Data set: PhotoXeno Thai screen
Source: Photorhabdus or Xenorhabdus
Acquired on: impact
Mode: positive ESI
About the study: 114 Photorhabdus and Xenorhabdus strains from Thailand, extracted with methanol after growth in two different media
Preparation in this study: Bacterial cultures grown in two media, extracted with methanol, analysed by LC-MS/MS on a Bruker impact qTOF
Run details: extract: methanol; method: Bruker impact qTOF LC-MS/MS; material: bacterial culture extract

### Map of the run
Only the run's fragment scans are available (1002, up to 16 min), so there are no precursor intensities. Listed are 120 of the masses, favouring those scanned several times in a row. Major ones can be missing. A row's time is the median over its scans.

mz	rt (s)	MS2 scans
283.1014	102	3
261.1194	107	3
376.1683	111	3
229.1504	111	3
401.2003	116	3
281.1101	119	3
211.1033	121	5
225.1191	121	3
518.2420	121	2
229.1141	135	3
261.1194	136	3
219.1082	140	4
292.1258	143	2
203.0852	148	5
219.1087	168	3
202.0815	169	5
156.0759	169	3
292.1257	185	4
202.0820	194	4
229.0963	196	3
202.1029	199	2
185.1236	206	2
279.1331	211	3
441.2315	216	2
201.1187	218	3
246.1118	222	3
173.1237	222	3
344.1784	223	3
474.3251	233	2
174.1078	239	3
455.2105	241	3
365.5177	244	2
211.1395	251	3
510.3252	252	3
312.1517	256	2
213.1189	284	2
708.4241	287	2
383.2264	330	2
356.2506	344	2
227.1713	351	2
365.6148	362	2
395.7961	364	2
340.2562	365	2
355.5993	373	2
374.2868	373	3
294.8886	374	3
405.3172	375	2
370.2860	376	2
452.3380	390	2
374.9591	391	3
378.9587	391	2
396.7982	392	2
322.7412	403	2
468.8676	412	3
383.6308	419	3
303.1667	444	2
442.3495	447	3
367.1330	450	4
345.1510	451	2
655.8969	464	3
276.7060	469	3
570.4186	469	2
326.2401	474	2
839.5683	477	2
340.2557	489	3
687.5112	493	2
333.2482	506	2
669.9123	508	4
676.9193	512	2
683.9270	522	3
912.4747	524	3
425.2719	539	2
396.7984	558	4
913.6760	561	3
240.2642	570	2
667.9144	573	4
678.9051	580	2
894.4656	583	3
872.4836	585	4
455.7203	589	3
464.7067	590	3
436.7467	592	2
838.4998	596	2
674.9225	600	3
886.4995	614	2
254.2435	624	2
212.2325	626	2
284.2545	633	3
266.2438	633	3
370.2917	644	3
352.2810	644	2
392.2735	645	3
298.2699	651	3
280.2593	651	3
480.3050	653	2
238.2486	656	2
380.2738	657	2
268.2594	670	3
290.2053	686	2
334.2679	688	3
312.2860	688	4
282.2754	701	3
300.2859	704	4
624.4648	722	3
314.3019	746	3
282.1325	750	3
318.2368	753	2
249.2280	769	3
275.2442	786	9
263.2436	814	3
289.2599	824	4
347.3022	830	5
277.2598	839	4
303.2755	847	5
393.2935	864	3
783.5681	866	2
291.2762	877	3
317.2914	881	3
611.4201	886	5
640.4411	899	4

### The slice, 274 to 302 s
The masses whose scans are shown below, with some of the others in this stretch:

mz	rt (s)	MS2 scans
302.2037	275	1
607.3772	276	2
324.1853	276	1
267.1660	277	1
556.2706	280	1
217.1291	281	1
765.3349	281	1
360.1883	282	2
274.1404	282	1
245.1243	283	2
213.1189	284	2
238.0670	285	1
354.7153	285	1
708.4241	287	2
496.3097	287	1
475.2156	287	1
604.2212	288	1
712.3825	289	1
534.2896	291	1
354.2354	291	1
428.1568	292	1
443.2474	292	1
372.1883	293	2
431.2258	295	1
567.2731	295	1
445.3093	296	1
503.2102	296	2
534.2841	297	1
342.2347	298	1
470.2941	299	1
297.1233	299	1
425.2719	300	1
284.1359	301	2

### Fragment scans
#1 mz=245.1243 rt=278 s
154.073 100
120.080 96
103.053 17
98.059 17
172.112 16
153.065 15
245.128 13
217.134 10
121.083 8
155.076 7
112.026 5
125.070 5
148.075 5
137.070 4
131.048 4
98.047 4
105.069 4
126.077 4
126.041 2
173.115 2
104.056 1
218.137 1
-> Likely cyclo(L-Phe-D-Pro), O=C1NC(Cc2ccccc2)C(=O)N2CCCC12 or a close isomer (C14H16N2O2, [M+H]+). Likely class: Carboxylic acids and derivatives.
Peaks:
- 98.059: C5H8NO+ (C9H9NO lost)
- 103.053: C8H7+ (C6H10N2O2 lost)
- 125.070: C6H9N2O+ (C8H8O lost)
- 148.075: C9H10NO+ (C5H7NO lost)
- 153.065: C7H9N2O2+ (C7H8 lost)
- 172.112: C12H14N+ (C2H3NO2 lost)
- 217.134: C13H17N2O+ (CO lost)
- 245.128: C14H17N2O2+ precursor

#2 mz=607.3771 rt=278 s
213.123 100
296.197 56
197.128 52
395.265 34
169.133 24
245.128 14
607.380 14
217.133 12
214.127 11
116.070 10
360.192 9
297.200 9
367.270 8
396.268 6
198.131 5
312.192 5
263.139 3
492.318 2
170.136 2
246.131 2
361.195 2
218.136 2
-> Tentatively CC(C)C(NC(=O)C1CCCN1)C(=O)NC(C(=O)NC(C(=O)N1CCCC1C(=O)N1CCCC1C(=O)O)C(C)C)C(C)C or a related isomer (C30H50N6O7, [M+H]+). Likely class: Polypeptides.
Peaks:
- 116.070: C5H10NO2+
- 169.133: C9H17N2O+
- 197.128: C10H17N2O2+
- 213.123: C10H17N2O3+
- 217.133: C13H17N2O+
- 245.128: C14H17N2O2+
- 360.192: C19H26N3O4+
- 607.380: C30H51N6O7+ precursor

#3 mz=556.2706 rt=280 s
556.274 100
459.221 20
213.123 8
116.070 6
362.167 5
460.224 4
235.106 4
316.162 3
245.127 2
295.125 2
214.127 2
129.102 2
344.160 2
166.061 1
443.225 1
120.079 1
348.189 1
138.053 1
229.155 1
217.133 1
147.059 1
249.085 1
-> Likely formula C26H39N5O7 ([M+Na]+, ion C26H39N5NaO7+).
Peaks:
- 116.070: C5H10NO2+
- 129.102: C6H13N2O+
- 217.133: C13H17N2O+
- 556.274: C26H39N5NaO7+ precursor

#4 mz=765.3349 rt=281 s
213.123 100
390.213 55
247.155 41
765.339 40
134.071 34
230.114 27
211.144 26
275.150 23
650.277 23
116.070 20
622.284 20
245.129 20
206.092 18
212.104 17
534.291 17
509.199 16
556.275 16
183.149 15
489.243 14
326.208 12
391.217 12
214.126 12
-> By mass alone: 116.070 C5H10NO2+.

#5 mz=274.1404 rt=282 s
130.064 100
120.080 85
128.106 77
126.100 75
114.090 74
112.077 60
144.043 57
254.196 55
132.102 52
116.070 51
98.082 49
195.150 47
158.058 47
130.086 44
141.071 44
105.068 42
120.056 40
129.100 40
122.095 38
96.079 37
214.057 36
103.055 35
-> By mass alone: 116.070 C5H10NO2+.

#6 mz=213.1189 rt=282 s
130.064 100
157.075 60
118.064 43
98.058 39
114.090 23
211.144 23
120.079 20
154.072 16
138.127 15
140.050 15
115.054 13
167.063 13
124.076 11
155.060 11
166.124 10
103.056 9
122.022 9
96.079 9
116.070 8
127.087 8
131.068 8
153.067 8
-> The ion is C5H17N4O5+. Possibly formed in the source. Some main peaks are unassigned, so the spectrum may be mixed.

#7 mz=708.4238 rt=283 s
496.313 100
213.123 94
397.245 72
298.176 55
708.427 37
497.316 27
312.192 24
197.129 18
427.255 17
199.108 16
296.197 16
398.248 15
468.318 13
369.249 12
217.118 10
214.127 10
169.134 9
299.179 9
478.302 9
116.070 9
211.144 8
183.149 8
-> Likely CC(C)C(NC(=O)C(NC(=O)C1CCCN1C(=O)C(N)C(C)O)C(C)C)C(=O)NC(C(=O)N1CCCC1C(=O)N1CCCC1C(=O)O)C(C)C or a close isomer (C34H57N7O9, [M+H]+). Likely class: Polypeptides.
Peaks:
- 116.070: C5H10NO2+
- 169.134: C9H17N2O+
- 183.149: C10H19N2O+
- 197.129: C10H17N2O2+
- 199.108: C9H15N2O3+
- 211.144: C11H19N2O2+
- 213.123: C10H17N2O3+
- 708.427: C34H58N7O9+ precursor

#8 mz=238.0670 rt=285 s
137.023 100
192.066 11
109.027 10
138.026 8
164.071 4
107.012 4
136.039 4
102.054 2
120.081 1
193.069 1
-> Likely formula C11H11NO5 ([M+H]+, ion C11H12NO5+). Likely class: Carboxylic acids and derivatives.
Peaks:
- 109.027: C6H5O2+ (C5H7NO3 lost)
- 137.023: C7H5O3+ (C4H7NO2 lost)
- 164.071: C9H10NO2+ (C2H2O3 lost)
- 192.066: C10H10NO3+ (CH2O2 lost)
Ranked candidates for C11H11NO5 [M+H]+:
- CC1OC(c2cccc(O)c2O)=NC1C(=O)O (0.19)
- none of these (0.81)

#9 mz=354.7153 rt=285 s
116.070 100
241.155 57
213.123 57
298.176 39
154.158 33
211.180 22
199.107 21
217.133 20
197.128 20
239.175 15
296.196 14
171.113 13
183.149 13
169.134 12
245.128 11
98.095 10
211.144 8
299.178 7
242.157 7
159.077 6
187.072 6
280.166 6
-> By mass alone: 154.158 C10H20N+, 116.070 C5H10NO2+, 98.095 C6H12N+.

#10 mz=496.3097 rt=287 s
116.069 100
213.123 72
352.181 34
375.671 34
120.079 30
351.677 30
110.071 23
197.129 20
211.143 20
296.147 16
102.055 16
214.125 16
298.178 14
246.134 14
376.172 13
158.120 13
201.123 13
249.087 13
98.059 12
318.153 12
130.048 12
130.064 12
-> By mass alone: 116.069 C5H10NO2+, 102.055 C4H8NO2+.

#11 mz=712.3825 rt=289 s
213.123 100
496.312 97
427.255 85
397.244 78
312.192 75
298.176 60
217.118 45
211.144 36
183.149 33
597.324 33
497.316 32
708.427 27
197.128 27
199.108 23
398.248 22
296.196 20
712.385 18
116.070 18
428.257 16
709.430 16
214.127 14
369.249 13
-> Likely formula C32H53N7O11 ([M+H]+, ion C32H54N7O11+).
Peaks:
- 116.070: C5H10NO2+
- 183.149: C10H19N2O+
- 197.128: C10H17N2O2+
- 199.108: C9H15N2O3+
- 211.144: C11H19N2O2+
- 213.123: C10H17N2O3+
- 712.385: C32H54N7O11+ precursor

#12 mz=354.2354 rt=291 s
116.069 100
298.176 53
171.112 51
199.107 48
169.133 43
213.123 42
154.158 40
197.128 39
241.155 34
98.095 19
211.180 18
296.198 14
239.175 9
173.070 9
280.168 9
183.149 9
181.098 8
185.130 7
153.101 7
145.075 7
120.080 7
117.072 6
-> Tentative formulas, best first: C18H32N3O4+, score 0.38. By mass alone: 154.158 C10H20N+, 116.069 C5H10NO2+, 98.095 C6H12N+.

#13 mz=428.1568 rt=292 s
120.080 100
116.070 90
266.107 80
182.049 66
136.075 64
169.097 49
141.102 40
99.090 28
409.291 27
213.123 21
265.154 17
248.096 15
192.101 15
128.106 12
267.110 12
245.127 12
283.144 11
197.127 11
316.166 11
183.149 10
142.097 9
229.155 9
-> Likely formula C17H25N5O6S ([M+H]+, ion C17H26N5O6S+).
Peaks:
- 99.090: C5H11N2+
- 116.070: C5H10NO2+
- 128.106: C7H14NO+
- 136.075: C8H10NO+
- 141.102: C7H13N2O+
- 142.097: C6H12N3O+
- 169.097: C8H13N2O2+
- 183.149: C10H19N2O+
- 192.101: C11H14NO2+
- 197.127: C10H17N2O2+
- 213.123: C10H17N2O3+
- 245.127: C14H17N2O2+ (C3H9N3O4S lost)
- 248.096: C11H14N5S+ (C6H12O6 lost)
- 316.166: C14H26N3O3S+ (C3N2O3 lost)
Ranked candidates for C17H25N5O6S [M+H]+:
- CSc1nc(NCC=C(C)COC2OC(CO)C(O)C(O)C2O)c2[nH]cnc2n1 (in silico) (0.13)
- CSc1nc(NCC=C(C)CO)c2ncn(C3OC(CO)C(O)C(O)C3O)c2n1 (in silico) (0.03)
- none of these (0.84)

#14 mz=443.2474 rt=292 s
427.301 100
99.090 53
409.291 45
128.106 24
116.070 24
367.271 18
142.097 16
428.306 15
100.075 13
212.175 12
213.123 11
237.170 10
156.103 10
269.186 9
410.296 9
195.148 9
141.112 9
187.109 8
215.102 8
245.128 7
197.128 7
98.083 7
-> By mass alone: 156.103 C8H14NO2+, 116.070 C5H10NO2+, 99.090 C5H11N2+.

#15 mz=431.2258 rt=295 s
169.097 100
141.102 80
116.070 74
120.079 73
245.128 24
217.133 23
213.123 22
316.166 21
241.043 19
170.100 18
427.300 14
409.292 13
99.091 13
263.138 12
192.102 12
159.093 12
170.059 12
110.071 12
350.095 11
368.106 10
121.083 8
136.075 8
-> Likely formula C22H30N4O5 ([M+H]+, ion C22H31N4O5+). Likely class: Polypeptides.
Peaks:
- 99.091: C5H11N2+
- 110.071: C5H8N3+
- 116.070: C5H10NO2+
- 136.075: C8H10NO+
- 141.102: C7H13N2O+
- 169.097: C8H13N2O2+
- 170.059: C11H8NO+
- 192.102: C11H14NO2+
- 213.123: C10H17N2O3+
- 217.133: C13H17N2O+
- 245.128: C14H17N2O2+ (C8H14N2O3 lost)
- 316.166: C17H22N3O3+ (C5H9NO2 lost)

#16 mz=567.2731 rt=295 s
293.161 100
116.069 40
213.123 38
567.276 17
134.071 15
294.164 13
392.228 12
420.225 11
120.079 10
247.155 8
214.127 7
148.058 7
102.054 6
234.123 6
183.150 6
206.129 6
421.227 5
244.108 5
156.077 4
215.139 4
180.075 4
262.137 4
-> By mass alone: 116.069 C5H10NO2+, 102.054 C4H8NO2+.

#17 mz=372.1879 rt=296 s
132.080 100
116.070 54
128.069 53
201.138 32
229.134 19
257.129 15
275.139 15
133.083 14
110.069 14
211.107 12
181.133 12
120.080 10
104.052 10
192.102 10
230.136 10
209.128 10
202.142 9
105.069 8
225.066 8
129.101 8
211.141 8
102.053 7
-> Ion formula probably C20H26N3O4+.
Peaks:
- 102.053: C4H8NO2+
- 105.069: C8H9+
- 110.069: C5H8N3+
- 116.070: C5H10NO2+
- 128.069: C6H10NO2+
- 129.101: C6H13N2O+
- 132.080: C9H10N+
- 181.133: C10H17N2O+ (C10H9NO3 lost)
- 192.102: C11H14NO2+ (C9H12N2O2 lost)
- 201.138: C13H17N2+ (C7H9NO4 lost)
- 209.128: C11H17N2O2+ (C9H9NO2 lost)
- 211.107: C10H15N2O3+ (C10H11NO lost)
- 211.141: C11H19N2O2+ (C9H7NO2 lost)
- 229.134: C14H17N2O+ (C6H9NO3 lost)
- 257.129: C15H17N2O2+ (C5H9NO2 lost)
- 275.139: C15H19N2O3+ (C5H7NO lost)

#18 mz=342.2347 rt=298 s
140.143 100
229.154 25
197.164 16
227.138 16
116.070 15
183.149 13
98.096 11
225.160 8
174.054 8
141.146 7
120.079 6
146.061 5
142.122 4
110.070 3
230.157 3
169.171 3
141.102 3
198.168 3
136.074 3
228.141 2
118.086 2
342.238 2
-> Tentative formulas, best first: C17H32N3O4+, score 0.17. By mass alone: 140.143 C9H18N+, 116.070 C5H10NO2+, 98.096 C6H12N+.

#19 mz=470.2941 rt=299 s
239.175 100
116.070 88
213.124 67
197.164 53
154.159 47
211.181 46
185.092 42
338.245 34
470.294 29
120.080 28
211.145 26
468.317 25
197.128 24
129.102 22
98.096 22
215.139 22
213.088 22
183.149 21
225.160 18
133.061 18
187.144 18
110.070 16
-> By mass alone: 154.159 C10H20N+, 116.070 C5H10NO2+, 98.096 C6H12N+.

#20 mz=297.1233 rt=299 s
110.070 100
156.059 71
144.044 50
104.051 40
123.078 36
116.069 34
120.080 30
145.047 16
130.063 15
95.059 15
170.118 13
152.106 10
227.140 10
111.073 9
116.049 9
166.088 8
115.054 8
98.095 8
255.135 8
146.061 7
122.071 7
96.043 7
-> Tentatively H-Met-Phe-OH, CSCCC(N)C(=O)NC(Cc1ccccc1)C(=O)O or a related isomer (C14H20N2O3S, [M+H]+). A better scan would help confirm this.
Peaks:
- 95.059: C5H7N2+
- 96.043: C5H6NO+
- 98.095: C6H12N+ (C8H9NO3S lost)
- 104.051: C4H10NS+ (C10H11NO3 lost)
- 115.054: C9H7+ (C5H14N2O3S lost)
- 116.049: C8H6N+ (C6H15NO3S lost)
- 116.069: C5H10NO2+ (C9H11NOS lost)
- 123.078: C8H11O+ (C6H10N2O2S lost)
- 130.063: C9H8N+ (C5H13NO3S lost)
- 144.044: C9H6NO+
- 152.106: C9H14NO+ (C5H7NO2S lost)
- 166.088: C6H16NO2S+ (C8H5NO lost)
- 170.118: C9H16NO2+ (C5H5NOS lost)
- 227.140: C11H19N2O3+ (C3H2S lost)
Ranked candidates for C14H20N2O3S [M+H]+:
- H-Met-Phe-OH, CSCCC(N)C(=O)NC(Cc1ccccc1)C(=O)O (0.44)
- none of these (0.56)

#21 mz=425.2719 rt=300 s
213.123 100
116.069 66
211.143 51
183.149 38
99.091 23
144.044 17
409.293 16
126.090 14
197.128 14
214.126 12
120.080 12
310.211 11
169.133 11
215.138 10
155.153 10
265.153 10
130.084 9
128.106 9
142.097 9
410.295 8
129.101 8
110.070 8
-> Ion formula probably C21H37N4O5+.
Peaks:
- 99.091: C5H11N2+
- 110.070: C5H8N3+
- 116.069: C5H10NO2+
- 126.090: C7H12NO+
- 128.106: C7H14NO+
- 129.101: C6H13N2O+
- 130.084: C6H12NO2+
- 142.097: C6H12N3O+
- 144.044: C9H6NO+
- 155.153: C9H19N2+
- 169.133: C9H17N2O+
- 183.149: C10H19N2O+
- 197.128: C10H17N2O2+
- 211.143: C11H19N2O2+
- 213.123: C10H17N2O3+
- 215.138: C10H19N2O3+
- 265.153: C14H21N2O3+ (C7H16N2O2 lost)
- 310.211: C16H28N3O3+ (C5H9NO2 lost)

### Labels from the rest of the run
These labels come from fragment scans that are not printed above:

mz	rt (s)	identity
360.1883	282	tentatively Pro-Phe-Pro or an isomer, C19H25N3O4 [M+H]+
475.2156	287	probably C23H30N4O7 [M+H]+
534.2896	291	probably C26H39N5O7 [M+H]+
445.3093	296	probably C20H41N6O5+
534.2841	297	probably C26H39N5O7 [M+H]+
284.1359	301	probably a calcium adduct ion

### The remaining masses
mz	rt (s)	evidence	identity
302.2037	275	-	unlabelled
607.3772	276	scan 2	tentatively CC(C)C(NC(=O)C1CCCN1)C(=O)NC(C(=O)NC(C(=O)N1CCCC1C(=O)N1CCCC1C(=O)O)C(C)C)C(C)C or an isomer, C30H50N6O7 [M+H]+
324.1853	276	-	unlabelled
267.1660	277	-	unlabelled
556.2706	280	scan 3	probably C26H39N5O7 [M+Na]+
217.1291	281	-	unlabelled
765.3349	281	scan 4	unlabelled
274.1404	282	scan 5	unlabelled
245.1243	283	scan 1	likely cyclo(L-Phe-D-Pro) or an isomer, C14H16N2O2 [M+H]+
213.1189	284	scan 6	probably C5H17N4O5+ (the spectrum may be mixed)
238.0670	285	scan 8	probably C11H11NO5 [M+H]+
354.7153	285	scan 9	unlabelled
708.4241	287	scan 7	likely CC(C)C(NC(=O)C(NC(=O)C1CCCN1C(=O)C(N)C(C)O)C(C)C)C(=O)NC(C(=O)N1CCCC1C(=O)N1CCCC1C(=O)O)C(C)C or an isomer, C34H57N7O9 [M+H]+
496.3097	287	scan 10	unlabelled
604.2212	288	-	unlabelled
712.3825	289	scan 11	probably C32H53N7O11 [M+H]+
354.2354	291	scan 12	unlabelled
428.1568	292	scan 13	probably C17H25N5O6S [M+H]+
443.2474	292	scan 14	unlabelled
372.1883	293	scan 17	tentatively C20H26N3O4+
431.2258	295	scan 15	probably C22H30N4O5 [M+H]+
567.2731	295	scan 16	unlabelled
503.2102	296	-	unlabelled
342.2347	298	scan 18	unlabelled
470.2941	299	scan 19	unlabelled
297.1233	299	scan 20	tentatively H-Met-Phe-OH or an isomer, C14H20N2O3S [M+H]+
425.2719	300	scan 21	tentatively C21H37N4O5+